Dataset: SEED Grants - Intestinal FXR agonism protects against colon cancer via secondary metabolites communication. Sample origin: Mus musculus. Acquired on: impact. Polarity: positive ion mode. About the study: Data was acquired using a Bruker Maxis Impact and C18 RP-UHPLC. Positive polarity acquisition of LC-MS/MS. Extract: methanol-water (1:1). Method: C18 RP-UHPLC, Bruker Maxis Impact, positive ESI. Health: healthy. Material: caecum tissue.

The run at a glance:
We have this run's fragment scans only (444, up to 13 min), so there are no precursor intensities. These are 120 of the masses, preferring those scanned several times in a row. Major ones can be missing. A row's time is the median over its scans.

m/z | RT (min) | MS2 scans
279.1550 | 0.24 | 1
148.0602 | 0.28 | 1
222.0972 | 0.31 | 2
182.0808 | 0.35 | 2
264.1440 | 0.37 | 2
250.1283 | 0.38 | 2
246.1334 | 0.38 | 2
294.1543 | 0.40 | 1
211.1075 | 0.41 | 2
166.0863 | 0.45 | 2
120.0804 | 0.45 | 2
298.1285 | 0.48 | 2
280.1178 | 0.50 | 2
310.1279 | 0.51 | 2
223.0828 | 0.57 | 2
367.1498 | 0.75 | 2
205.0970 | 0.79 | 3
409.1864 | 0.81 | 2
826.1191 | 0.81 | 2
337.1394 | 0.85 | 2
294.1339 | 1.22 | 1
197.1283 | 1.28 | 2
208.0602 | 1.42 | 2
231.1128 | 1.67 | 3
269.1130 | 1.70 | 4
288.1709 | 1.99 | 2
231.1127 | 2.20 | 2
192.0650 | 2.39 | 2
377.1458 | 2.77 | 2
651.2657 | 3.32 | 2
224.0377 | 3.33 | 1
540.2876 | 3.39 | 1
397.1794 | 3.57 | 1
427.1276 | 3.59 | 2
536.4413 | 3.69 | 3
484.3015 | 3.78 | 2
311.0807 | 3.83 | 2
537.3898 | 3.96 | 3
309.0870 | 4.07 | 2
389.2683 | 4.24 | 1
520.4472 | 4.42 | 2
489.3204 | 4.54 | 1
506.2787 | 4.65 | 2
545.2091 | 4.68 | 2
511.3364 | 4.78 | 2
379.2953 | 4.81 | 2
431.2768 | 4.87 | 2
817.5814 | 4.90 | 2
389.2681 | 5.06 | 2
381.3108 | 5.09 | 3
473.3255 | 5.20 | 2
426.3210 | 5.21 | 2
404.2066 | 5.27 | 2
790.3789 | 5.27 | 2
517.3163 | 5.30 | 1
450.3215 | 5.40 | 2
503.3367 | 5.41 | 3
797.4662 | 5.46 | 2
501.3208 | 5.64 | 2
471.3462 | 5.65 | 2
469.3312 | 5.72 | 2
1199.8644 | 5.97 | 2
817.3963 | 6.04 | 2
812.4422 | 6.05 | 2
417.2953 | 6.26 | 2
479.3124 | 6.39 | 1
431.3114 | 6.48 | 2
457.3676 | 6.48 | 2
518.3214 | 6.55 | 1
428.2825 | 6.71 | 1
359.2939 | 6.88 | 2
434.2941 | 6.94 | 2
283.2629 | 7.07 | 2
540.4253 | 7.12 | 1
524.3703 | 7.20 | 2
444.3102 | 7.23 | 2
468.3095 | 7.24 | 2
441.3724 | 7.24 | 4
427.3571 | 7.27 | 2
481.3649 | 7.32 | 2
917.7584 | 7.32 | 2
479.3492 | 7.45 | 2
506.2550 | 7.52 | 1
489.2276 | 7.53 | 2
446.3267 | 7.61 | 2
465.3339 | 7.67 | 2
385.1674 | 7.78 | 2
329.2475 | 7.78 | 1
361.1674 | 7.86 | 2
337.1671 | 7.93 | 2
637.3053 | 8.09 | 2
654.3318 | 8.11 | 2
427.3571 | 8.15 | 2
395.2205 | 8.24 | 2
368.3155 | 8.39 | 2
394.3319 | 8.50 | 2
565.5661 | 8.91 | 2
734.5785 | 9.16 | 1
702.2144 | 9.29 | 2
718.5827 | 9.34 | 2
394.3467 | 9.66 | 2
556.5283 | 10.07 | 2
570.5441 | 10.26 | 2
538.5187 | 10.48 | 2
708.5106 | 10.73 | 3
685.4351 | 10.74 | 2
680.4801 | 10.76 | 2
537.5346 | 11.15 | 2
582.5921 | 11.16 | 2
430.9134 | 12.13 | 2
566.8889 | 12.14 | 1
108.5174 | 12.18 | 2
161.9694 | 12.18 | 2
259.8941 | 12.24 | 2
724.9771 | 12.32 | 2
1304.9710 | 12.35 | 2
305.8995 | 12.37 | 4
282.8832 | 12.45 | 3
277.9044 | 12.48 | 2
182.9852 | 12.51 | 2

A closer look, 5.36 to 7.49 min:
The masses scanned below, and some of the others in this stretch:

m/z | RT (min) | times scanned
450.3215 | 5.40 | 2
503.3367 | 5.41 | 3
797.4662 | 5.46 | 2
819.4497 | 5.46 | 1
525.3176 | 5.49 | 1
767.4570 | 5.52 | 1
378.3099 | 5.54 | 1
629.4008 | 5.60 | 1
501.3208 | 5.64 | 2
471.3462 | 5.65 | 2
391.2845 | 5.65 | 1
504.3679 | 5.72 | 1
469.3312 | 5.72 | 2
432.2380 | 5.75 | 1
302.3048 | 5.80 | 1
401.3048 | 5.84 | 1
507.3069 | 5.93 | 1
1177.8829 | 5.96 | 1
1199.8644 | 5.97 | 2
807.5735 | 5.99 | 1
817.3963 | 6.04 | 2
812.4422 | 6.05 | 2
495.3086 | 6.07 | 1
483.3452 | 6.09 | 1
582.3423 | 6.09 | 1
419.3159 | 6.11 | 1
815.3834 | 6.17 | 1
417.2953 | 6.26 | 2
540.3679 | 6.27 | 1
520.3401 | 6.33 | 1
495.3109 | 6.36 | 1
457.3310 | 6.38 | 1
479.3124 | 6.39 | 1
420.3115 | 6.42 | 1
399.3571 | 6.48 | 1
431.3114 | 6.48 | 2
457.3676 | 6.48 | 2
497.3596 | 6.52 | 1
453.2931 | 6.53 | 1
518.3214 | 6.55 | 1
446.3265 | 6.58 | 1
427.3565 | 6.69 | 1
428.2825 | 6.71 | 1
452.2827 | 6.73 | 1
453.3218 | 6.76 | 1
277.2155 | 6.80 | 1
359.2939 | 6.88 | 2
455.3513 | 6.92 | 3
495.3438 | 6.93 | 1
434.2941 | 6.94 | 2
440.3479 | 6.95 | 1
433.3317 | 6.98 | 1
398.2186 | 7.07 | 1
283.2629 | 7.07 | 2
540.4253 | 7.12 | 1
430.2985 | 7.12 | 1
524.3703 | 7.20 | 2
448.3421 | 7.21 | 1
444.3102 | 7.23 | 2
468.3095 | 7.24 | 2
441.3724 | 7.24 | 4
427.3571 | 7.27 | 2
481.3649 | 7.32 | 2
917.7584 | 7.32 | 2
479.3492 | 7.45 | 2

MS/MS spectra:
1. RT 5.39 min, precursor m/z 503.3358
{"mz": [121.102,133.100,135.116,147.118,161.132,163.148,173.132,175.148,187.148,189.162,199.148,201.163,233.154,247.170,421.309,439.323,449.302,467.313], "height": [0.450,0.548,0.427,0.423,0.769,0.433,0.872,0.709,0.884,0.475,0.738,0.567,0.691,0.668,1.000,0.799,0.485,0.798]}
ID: C30H46O6, [M+H]+: ilexgeninA or an isomer (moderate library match). OC(=O)C1(C)C(O)CCC2(C)C1CCC1(C)C2CC=C2C3C(C(=O)O)(CCC(C)C3(C)O)CCC21C.
Assigned peaks: 467.313 C30H43O4+ (loss of 2 H2O); 421.309 C29H41O2+; 201.163 C15H21+; 199.148 C15H19+; 187.148 C14H19+; 175.148 C13H19+; 173.132 C13H17+; 163.148 C12H19+; 161.132 C12H17+; 135.116 C10H15+; 133.100 C10H13+

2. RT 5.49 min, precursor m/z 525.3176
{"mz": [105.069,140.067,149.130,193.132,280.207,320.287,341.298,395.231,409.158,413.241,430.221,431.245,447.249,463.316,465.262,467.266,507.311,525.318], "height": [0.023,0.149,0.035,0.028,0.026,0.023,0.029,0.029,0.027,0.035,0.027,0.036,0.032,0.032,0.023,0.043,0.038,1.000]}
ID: Comes out with scan 1, and together they fit one molecule, C30H46O6, as [M+H]+ there and [M+Na]+ here. The ion is then C30H46NaO6+.

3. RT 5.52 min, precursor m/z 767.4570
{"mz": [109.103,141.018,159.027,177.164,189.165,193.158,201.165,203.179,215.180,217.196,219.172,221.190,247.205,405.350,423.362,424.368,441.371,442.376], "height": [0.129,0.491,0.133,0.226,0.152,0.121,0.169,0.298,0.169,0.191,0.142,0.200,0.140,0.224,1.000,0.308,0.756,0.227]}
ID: [M+H]+ of C41H66O13; probably Soyasaponin IV, CC1(C)CC(O)C2(C)CCC3(C)C(=CCC4C5(C)CCC(OC6OC(C(=O)O)C(O)C(O)C6OC6OCC(O)C(O)C6O)C(C)(CO)C5CCC43C)C2C1 or a near isomer. (p = 0.84).
Possible structures for C41H66O13 [M+H]+ (probability): Soyasaponin IV, CC1(C)CC(O)C2(C)CCC3(C)C(=CCC4C5(C)CCC(OC6OC(C(=O)O)C(O)C(O)C6OC6OCC(O)C(O)C6O)C(C)(CO)C5CCC43C)C2C1 (31%); CC1(C)CC(O)C2(C)CCC3(C)C(=CCC4C5(C)CCC(OC6OC(C(=O)O)C(O)C(O)C6OC6OC(CO)C(O)C6O)C(C)(CO)C5CCC43C)C2C1 (5%); not listed (64%)
Assigned peaks: 441.371 C30H49O2+; 423.362 C30H47O+; 405.350 C30H45+; 247.205 C17H27O+; 221.190 C15H25O+; 217.196 C16H25+; 215.180 C16H23+; 203.179 C15H23+; 193.158 C13H21O+; 177.164 C13H21+; 141.018 C6H5O4+

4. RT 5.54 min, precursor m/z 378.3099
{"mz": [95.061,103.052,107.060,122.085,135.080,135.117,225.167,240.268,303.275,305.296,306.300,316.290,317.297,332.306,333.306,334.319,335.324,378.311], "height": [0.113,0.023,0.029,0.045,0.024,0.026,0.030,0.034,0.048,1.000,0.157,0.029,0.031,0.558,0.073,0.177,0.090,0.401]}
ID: Likely formula C22H39N3O2 ([M+H]+, ion C22H40N3O2+).

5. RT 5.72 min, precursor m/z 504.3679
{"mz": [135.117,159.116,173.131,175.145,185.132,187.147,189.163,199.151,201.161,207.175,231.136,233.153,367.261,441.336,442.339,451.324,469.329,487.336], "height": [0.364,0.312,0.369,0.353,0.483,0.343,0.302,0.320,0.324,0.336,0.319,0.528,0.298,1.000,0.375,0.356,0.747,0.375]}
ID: Best ion formula, uncertain: C30H50NO5+. (p = 0.84).
Assigned peaks: 469.329 C30H45O4+ (loss of H2O + NH3); 441.336 C29H45O3+ (loss of CH5NO2); 233.153 C15H21O2+; 207.175 C14H23O+; 189.163 C14H21+; 187.147 C14H19+; 185.132 C14H17+; 173.131 C13H17+; 159.116 C12H15+; 135.117 C10H15+

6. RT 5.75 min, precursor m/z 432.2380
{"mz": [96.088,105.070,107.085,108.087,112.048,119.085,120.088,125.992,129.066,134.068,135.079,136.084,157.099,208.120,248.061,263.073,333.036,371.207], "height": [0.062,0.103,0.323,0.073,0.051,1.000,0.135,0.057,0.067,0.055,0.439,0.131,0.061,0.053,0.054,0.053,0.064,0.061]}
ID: Ion formula C24H34NO6+; adduct and structure open. A better scan would help confirm this. (p = 0.98).
Assigned peaks: 119.085 C9H11+; 107.085 C8H11+; 105.070 C8H9+

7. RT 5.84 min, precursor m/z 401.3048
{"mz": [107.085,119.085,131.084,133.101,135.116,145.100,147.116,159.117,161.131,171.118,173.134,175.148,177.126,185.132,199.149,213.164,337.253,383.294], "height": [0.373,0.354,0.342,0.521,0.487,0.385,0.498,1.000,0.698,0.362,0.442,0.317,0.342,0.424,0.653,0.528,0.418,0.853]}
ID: Tentatively CCOC(=O)CCC(C)C1CCC2C3C(O)C(O)C4CC(O)CCC4(C)C3CCC12C (C26H44O5, [M+H-2H2O]+). (p = 0.56). Likely class: Steroids and steroid derivatives.
Possible structures for C26H44O5 [M+H-2H2O]+ (probability): CCOC(=O)CCC(C)C1CCC2C3C(O)C(O)C4CC(O)CCC4(C)C3CCC12C (56%); CC(CCC(=O)OCCO)C1CCC2C3C(O)CC4CC(O)CCC4(C)C3CCC12C (3%); not listed (41%)
Assigned peaks: 383.294 C26H39O2+ (loss of H2O); 337.253 C24H33O+; 185.132 C14H17+; 175.148 C13H19+; 161.131 C12H17+; 159.117 C12H15+; 147.116 C11H15+; 145.100 C11H13+; 135.116 C10H15+; 133.101 C10H13+; 119.085 C9H11+; 107.085 C8H11+

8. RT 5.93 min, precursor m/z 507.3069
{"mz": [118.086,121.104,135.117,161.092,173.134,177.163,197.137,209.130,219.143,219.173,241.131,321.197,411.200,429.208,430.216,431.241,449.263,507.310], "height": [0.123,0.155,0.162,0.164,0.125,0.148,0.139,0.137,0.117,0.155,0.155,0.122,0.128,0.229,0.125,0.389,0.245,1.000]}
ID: Best ion formula, uncertain: C30H44NaO5+. Much of the strong signal is not assigned to this ion.

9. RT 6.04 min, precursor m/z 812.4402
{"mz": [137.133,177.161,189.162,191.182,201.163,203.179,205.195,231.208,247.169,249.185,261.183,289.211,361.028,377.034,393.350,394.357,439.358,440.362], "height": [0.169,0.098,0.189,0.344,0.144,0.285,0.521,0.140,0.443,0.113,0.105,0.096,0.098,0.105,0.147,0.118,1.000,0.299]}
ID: Likely formula C41H62O15 ([M+NH4]+, ion C41H66NO15+). (p = 0.90).
Possible structures for C41H62O15 [M+NH4]+ (probability): Betavulgaroside IV, CC1(C)CCC2(C(=O)O)CCC3(C)C(=CCC4C5(C)CCC(OC6OC(C(=O)O)C(O)C(OC(OCC(=O)O)C(O)C(=O)O)C6O)C(C)(C)C5CCC43C)C2C1 (48%); CC1C(OC2OC(C(=O)O)C(O)C(O)C2OC2OC(C(=O)O)C(O)C(O)C2O)CCC2(C)C1CCC1(C)C2CC=C2C3CC(C)(C(=O)O)CCC3(C)CCC21C (9%); not listed (43%)
Assigned peaks: 394.357 C29H46+•; 393.350 C29H45+; 377.034 C13H13O13+; 261.183 C17H25O2+; 249.185 C16H25O2+; 247.169 C16H23O2+; 205.195 C15H25+; 203.179 C15H23+; 201.163 C15H21+; 189.162 C14H21+; 137.133 C10H17+

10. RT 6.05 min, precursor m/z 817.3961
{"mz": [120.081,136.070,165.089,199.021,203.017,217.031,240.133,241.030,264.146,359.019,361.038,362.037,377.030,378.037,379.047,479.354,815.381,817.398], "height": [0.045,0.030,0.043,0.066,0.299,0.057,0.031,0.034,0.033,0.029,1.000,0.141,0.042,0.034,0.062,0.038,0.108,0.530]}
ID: Comes out with scan 9, and together they fit one molecule, C41H62O15, as [M+NH4]+ there and [M+Na]+ here. That would make the ion C41H62NaO15+.
Possible structures for C41H62O15 [M+Na]+ (probability): Betavulgaroside IV, CC1(C)CCC2(C(=O)O)CCC3(C)C(=CCC4C5(C)CCC(OC6OC(C(=O)O)C(O)C(OC(OCC(=O)O)C(O)C(=O)O)C6O)C(C)(C)C5CCC43C)C2C1 (35%); not listed (65%)
Assigned peaks: 817.398 C41H62NaO15+ (precursor); 379.047 C11H16NaO13+; 217.031 C6H10NaO7+; 203.017 C5H8NaO7+; 199.021 C6H8NaO6+; 165.089 C8H14NaO2+

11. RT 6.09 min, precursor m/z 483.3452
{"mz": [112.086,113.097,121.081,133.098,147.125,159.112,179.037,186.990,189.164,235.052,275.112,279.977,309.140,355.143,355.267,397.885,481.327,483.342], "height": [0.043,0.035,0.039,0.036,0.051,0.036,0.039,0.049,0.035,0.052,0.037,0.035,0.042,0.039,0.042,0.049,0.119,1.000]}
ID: Best ion formula, uncertain: C29H48NaO4+. A better scan would help confirm this.

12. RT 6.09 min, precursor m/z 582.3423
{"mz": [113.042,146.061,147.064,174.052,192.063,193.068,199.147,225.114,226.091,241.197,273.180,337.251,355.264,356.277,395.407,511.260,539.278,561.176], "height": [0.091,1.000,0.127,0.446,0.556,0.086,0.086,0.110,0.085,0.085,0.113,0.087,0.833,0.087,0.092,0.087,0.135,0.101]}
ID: Ion formula C34H48NO7+; adduct and structure open. A better scan would help confirm this.

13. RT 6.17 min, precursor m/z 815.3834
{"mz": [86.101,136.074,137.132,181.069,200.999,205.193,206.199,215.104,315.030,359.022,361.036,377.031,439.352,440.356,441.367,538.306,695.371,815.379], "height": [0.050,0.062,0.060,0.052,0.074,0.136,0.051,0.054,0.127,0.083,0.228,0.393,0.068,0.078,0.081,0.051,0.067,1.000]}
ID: Small ions: 137.132 C10H17+.

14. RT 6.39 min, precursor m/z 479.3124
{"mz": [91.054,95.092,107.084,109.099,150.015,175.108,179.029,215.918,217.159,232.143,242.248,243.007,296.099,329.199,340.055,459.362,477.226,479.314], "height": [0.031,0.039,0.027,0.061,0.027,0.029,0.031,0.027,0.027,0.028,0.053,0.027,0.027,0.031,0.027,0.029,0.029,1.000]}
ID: Best ion formula, uncertain: C29H44NaO4+. A better scan would help confirm this.

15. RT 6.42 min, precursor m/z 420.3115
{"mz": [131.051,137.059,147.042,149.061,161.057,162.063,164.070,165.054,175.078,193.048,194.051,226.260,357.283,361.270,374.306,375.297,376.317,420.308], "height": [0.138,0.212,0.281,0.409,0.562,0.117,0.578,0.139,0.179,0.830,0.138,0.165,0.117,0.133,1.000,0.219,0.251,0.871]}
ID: Ion formula C25H42NO4+; adduct and structure open. A better scan would help confirm this.

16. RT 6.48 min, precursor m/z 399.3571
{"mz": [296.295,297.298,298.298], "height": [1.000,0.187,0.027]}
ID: [M+H]+ of C23H46N2O3; probably pendecamaine, CCCCCCCCCCCCCCCC(=O)NCCC[N+](C)(C)CC(=O)[O-] or a near isomer. (p = 0.80).
Assigned peaks: 296.295 C19H38NO+

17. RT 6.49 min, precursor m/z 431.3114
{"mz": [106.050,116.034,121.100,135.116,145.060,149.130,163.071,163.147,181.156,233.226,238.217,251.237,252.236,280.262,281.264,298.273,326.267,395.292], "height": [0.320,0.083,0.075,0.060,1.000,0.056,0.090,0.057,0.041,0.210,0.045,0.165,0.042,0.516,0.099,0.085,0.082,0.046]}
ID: [M+H]+ of C22H42N2O6; a weak lead is N-3-hydroxy-13-methyl-hexadecanoyl glycyl-serine, CC(C)CCCCCCCCCCCC(O)CC(=O)NCC(=O)NC(CO)C(=O)O or something close to it. (p = 0.64). Likely class: Carboxylic acids and derivatives.
Assigned peaks: 326.267 C19H36NO3+; 298.273 C18H36NO2+; 280.262 C18H34NO+; 251.237 C17H31O+; 233.226 C17H29+; 163.147 C12H19+; 163.071 C5H11N2O4+; 145.060 C5H9N2O3+; 135.116 C10H15+; 121.100 C9H13+; 116.034 C4H6NO3+; 106.050 C3H8NO3+

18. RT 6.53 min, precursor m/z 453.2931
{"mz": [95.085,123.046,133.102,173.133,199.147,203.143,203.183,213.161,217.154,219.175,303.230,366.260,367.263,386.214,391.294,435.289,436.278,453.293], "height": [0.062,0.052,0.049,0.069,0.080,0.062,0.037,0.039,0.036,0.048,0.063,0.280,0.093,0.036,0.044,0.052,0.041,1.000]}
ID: Elutes with scan 17, and the two masses fit one molecule, C22H42N2O6, as [M+H]+ there and [M+Na]+ here. [M+Na]+ of C22H42N2O6; a weak lead is N-3-hydroxy-13-methyl-hexadecanoyl glycyl-serine, CC(C)CCCCCCCCCCCC(O)CC(=O)NCC(=O)NC(CO)C(=O)O or something close to it. (p = 0.58). Likely class: Carboxylic acids and derivatives. This ion alone may not settle the call.
Assigned peaks: 453.293 C22H42N2NaO6+ (precursor); 391.294 C21H40N2NaO3+ (loss of CH2O3); 366.260 C19H37NNaO4+ (loss of C3H5NO2); 303.230 C20H31O2+; 217.154 C10H21N2O3+; 203.143 C14H19O+; 199.147 C15H19+; 173.133 C13H17+; 133.102 C10H13+; 95.085 C7H11+

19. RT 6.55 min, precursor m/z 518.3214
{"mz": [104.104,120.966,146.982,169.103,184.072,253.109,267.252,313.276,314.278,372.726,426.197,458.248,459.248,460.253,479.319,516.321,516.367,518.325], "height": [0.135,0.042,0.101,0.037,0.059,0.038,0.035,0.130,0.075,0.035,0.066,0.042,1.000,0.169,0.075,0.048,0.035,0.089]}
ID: Probably LPC 16:0, C24H50NO7P, as [M+Na]+. A better scan would help confirm this. (p = 0.71).
Assigned peaks: 518.325 C24H50NNaO7P+ (precursor); 459.248 C21H41NaO7P+ (loss of C3H9N); 313.276 C22H35N+•; 146.982 C2H5NaO4P+

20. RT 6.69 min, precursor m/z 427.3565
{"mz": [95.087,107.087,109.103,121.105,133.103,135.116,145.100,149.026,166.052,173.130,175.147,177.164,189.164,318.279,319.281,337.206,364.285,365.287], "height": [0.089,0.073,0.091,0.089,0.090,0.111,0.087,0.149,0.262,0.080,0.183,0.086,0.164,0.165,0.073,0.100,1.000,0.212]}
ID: Ion formula C29H47O2+; adduct and structure open. A better scan would help confirm this. Much of the strong signal is not assigned to this ion.

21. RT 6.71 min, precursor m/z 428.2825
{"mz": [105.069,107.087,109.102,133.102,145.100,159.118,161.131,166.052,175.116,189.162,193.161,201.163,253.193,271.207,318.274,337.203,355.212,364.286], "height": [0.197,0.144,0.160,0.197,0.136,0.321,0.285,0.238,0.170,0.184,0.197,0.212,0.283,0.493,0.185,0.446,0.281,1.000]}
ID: Best ion formula, uncertain: C23H42NO4S+.

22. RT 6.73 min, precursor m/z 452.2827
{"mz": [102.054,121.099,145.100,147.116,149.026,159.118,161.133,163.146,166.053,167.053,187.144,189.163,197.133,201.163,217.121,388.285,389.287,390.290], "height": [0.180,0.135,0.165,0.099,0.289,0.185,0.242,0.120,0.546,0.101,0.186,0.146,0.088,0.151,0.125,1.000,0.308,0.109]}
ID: Best ion formula, uncertain: C25H42NO4S+. (p = 0.85).
Assigned peaks: 388.285 C24H38NO3+ (loss of CH4OS); 217.121 C14H17O2+; 201.163 C15H21+; 197.133 C15H17+; 189.163 C14H21+; 166.053 C5H12NO3S+; 161.133 C12H17+; 149.026 C5H9O3S+; 147.116 C11H15+; 102.054 C4H8NO2+

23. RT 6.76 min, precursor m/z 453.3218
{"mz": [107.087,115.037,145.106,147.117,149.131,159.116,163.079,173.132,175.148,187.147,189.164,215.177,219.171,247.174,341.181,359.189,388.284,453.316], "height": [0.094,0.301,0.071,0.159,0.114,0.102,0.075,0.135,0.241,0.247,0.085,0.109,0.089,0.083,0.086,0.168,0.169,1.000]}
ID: Small ions: 173.132 C13H17+, 159.116 C12H15+, 147.117 C11H15+.

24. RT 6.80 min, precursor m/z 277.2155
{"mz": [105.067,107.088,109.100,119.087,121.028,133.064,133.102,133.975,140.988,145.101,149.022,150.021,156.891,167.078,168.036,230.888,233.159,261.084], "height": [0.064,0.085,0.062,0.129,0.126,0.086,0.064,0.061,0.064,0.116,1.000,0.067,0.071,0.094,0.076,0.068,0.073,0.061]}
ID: Best ion formula, uncertain: C18H29O2+. Much of the strong signal is not assigned to this ion.

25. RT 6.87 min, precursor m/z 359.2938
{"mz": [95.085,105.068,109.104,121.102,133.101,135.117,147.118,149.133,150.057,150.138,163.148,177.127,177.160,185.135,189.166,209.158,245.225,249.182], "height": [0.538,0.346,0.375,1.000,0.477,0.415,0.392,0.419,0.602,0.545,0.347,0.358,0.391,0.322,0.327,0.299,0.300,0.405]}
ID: Ion formula C24H39O2+; adduct and structure open. Much of the strong signal is not assigned to this ion.

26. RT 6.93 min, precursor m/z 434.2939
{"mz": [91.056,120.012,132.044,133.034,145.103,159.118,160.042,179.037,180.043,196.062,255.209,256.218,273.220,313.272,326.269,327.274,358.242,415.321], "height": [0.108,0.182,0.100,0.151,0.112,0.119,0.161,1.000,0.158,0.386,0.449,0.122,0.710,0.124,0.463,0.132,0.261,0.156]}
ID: [M+H]+ of C22H43NO5S; a weak lead is CCCCCCCCCCCCCCCC(=O)NC(CSCC(O)CO)C(=O)O or something close to it. (p = 0.65).
Assigned peaks: 358.242 C19H36NO3S+ (loss of C3H8O2); 326.269 C19H36NO3+; 313.272 C19H37O3+; 273.220 C19H29O+; 256.218 C19H28+•; 255.209 C19H27+; 179.037 C6H11O4S+; 160.042 C6H10NO2S+; 145.103 C8H17S+; 132.044 C8H6NO+

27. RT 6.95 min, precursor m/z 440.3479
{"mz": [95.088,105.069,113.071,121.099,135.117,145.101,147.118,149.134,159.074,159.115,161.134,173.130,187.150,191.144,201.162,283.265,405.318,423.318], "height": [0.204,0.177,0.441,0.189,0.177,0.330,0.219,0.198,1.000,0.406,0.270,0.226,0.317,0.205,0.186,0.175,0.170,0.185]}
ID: Likely formula C24H45N3O4 ([M+H]+, ion C24H46N3O4+).

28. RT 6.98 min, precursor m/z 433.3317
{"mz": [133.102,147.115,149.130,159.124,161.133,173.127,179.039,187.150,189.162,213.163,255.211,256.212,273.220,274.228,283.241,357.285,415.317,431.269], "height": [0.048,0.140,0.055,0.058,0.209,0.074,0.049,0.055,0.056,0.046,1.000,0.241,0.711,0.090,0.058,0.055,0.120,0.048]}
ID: Ion formula C27H45O4+; adduct and structure open. A better scan would help confirm this. (p = 0.95).
Possible structures for C27H44O4 [M+H]+ (probability): Barbourgenin, CC1C2C(CC3C4CCC5CC(O)CCC5(C)C4CCC32C)OC12CCC(CO)CO2 (7%); CC1COC2(OC3CC4C5CCC6CC(O)CCC6(C)C5CCC4(C)C3C2C)C(O)C1 (5%); CC1COC(C2(O)OC3CC4C5CCC6CC(O)CCC6(C)C5CCC4(C)C3C2C)C1 (4%); not listed (84%)
Assigned peaks: 283.241 C21H31+; 273.220 C19H29O+; 255.211 C19H27+; 213.163 C16H21+

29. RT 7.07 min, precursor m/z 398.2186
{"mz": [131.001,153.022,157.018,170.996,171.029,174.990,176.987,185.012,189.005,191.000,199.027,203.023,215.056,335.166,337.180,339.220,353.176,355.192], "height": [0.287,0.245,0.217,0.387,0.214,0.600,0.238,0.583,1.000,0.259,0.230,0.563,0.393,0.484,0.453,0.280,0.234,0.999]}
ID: Small ions: 171.029 C7H7O5+.

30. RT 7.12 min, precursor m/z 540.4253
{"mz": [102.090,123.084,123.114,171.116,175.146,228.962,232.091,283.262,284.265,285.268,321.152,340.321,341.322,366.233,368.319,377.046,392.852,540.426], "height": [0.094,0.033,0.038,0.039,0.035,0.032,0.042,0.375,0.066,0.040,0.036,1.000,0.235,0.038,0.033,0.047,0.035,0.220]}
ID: Best ion formula, uncertain: C31H58NO6+. A better scan would help confirm this. (p = 0.86).
Assigned peaks: 540.426 C31H58NO6+ (precursor); 340.321 C21H42NO2+; 283.262 C18H35O2+

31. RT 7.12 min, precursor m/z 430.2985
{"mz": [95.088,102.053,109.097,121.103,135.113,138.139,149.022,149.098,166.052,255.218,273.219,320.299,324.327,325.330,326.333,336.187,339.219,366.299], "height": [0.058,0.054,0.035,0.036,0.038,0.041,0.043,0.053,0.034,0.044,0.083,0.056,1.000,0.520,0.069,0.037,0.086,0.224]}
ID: Best ion formula, uncertain: C23H44NO4S+.

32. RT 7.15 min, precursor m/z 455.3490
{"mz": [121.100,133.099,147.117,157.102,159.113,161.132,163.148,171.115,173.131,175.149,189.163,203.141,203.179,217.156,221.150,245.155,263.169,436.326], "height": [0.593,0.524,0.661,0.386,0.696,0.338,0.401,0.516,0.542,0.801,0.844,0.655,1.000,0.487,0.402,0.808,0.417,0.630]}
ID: Ion formula C30H47O3+; adduct and structure open. A better scan would help confirm this.

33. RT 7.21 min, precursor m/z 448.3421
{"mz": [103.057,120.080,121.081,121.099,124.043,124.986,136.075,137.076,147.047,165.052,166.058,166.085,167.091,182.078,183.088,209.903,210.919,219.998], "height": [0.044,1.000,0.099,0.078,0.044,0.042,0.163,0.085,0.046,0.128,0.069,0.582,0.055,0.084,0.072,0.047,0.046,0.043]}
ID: Ion formula C27H46NO4+; adduct and structure open. (p = 0.98). Likely class: Carboxylic acids and derivatives. A better scan would help confirm this.
Assigned peaks: 166.085 C9H12NO2+; 136.075 C8H10NO+; 120.080 C8H10N+

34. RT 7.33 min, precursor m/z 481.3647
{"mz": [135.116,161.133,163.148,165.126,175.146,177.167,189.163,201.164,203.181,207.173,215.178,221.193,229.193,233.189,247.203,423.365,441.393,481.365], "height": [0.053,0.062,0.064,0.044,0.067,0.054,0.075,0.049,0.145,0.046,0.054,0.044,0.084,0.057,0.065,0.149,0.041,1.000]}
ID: Likely formula C30H50O3 ([M+Na]+, ion C30H50NaO3+). (p = 0.83).
Assigned peaks: 481.365 C30H50NaO3+ (precursor); 247.203 C15H28NaO+; 233.189 C16H25O+; 215.178 C16H23+; 207.173 C14H23O+; 201.164 C15H21+; 189.163 C14H21+; 163.148 C12H19+; 161.133 C12H17+; 135.116 C10H15+

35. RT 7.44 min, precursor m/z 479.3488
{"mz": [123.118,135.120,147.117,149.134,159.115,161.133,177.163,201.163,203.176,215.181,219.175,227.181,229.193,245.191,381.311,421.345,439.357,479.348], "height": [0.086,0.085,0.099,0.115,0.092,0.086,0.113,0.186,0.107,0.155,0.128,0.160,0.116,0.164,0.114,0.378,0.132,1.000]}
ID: Best ion formula, uncertain: C30H48NaO3+. (p = 0.80).
Possible structures for C30H48O3 [M+Na]+ (probability): Karavilagenin E, CC(C)=CC(O)CC(C)C1CCC2(C)C3C=CC45OCC3(CCC12C)C4CCC(O)C5(C)C (15%); not listed (85%)
Assigned peaks: 479.348 C30H48NaO3+ (precursor); 439.357 C30H47O2+ (loss of HNaO); 381.311 C25H42NaO+ (loss of C5H6O2); 219.175 C15H23O+; 201.163 C15H21+; 177.163 C13H21+; 161.133 C12H17+; 147.117 C11H15+

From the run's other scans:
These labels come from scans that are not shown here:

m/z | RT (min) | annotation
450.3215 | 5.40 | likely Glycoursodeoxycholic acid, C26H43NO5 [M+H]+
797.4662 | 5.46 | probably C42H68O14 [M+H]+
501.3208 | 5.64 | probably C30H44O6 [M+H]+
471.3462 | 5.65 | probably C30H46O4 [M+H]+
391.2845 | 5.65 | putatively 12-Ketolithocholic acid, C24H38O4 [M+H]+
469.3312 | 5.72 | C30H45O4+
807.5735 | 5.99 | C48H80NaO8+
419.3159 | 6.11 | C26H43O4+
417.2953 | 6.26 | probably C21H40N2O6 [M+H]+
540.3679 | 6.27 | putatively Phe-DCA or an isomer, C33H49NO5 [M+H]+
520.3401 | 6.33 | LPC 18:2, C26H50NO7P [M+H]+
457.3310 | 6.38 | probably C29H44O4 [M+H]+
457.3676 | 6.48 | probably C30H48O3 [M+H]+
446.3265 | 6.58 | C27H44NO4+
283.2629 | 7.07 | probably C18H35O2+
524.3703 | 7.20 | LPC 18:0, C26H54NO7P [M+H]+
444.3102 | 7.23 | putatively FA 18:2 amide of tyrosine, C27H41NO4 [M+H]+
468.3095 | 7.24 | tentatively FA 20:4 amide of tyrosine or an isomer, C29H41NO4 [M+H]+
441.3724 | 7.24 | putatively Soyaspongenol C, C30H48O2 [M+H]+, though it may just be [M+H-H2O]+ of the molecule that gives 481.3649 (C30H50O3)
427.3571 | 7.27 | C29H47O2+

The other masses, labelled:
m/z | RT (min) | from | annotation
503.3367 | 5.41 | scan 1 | tentatively ilexgeninA or an isomer, C30H46O6 [M+H]+
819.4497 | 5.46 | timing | probably [M+Na]+ of the molecule that gives 797.4662 (C42H68O14)
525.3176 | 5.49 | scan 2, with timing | probably [M+Na]+ of the molecule that gives 503.3367 (tentatively ilexgeninA or an isomer)
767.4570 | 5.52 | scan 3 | likely Soyasaponin IV or an isomer, C41H66O13 [M+H]+
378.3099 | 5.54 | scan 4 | probably C22H39N3O2 [M+H]+
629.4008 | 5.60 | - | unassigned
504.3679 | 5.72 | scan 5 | tentatively C30H50NO5+
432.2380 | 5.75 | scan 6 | probably C24H34NO6+
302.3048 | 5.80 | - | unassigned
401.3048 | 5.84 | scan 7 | tentatively CCOC(=O)CCC(C)C1CCC2C3C(O)C(O)C4CC(O)CCC4(C)C3CCC12C, C26H44O5 [M+H-2H2O]+
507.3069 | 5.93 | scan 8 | tentatively C30H44NaO5+ (the spectrum may be mixed)
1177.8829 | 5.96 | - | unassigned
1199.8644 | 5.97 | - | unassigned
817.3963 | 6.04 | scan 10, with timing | probably [M+Na]+ of the molecule that gives 812.4422 (C41H62O15)
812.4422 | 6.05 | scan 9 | probably C41H62O15 [M+NH4]+
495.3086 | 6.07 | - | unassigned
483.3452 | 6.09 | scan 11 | tentatively C29H48NaO4+
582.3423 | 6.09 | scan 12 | probably C34H48NO7+
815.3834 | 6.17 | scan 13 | unassigned
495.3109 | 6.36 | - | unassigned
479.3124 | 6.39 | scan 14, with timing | probably [M+Na]+ of the molecule that gives 457.3310 (C29H44O4)
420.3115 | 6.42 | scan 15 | probably C25H42NO4+
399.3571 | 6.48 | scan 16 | likely pendecamaine or an isomer, C23H46N2O3 [M+H]+, usually a lab contaminant
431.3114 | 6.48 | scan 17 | tentatively N-3-hydroxy-13-methyl-hexadecanoyl glycyl-serine or an isomer, C22H42N2O6 [M+H]+
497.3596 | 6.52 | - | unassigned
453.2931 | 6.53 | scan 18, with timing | probably [M+Na]+ of the molecule that gives 431.3114 (C22H42N2O6)
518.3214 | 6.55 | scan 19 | likely LPC 16:0, C24H50NO7P [M+Na]+
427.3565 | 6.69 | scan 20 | probably C29H47O2+ (the spectrum may be mixed)
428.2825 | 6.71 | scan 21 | tentatively C23H42NO4S+
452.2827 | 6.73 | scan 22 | tentatively C25H42NO4S+
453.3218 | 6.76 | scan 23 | unassigned
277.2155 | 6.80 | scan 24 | tentatively C18H29O2+ (the spectrum may be mixed)
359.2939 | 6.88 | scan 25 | probably C24H39O2+ (the spectrum may be mixed)
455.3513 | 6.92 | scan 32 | probably C30H47O3+
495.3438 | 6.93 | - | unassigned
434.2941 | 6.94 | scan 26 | tentatively CCCCCCCCCCCCCCCC(=O)NC(CSCC(O)CO)C(=O)O or an isomer, C22H43NO5S [M+H]+
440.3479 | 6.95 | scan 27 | probably C24H45N3O4 [M+H]+
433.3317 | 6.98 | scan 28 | probably C27H45O4+
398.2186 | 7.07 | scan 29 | unassigned
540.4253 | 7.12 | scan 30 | tentatively C31H58NO6+
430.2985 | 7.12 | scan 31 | tentatively C23H44NO4S+
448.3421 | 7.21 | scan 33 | probably C27H46NO4+
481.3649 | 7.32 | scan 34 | probably C30H50O3 [M+Na]+
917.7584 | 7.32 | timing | probably [2M+H]+ of the molecule that gives 481.3649 (C30H50O3)
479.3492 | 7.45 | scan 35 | tentatively C30H48NaO3+

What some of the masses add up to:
- At 5.41 min, 2 masses probably come from one molecule, tentatively ilexgeninA or an isomer (C30H46O6): 503.3367 [M+H]+ and 525.3176 [M+Na]+.
- At 5.46 min, 2 masses probably come from one molecule, C42H68O14: 797.4662 [M+H]+ and 819.4497 [M+Na]+.
- At 6.05 min, 2 masses probably come from one molecule, C41H62O15: 812.4422 [M+NH4]+ and 817.3963 [M+Na]+.
- At 6.38 min, 2 masses probably come from one molecule, C29H44O4: 457.3310 [M+H]+ and 479.3124 [M+Na]+.
- At 6.48 min, 2 masses probably come from one molecule, tentatively N-3-hydroxy-13-methyl-hexadecanoyl glycyl-serine or an isomer (C22H42N2O6): 431.3114 [M+H]+ and 453.2931 [M+Na]+.
- At 7.32 min, 2 masses probably come from one molecule, C30H50O3: 481.3649 [M+Na]+ and 917.7584 [2M+H]+.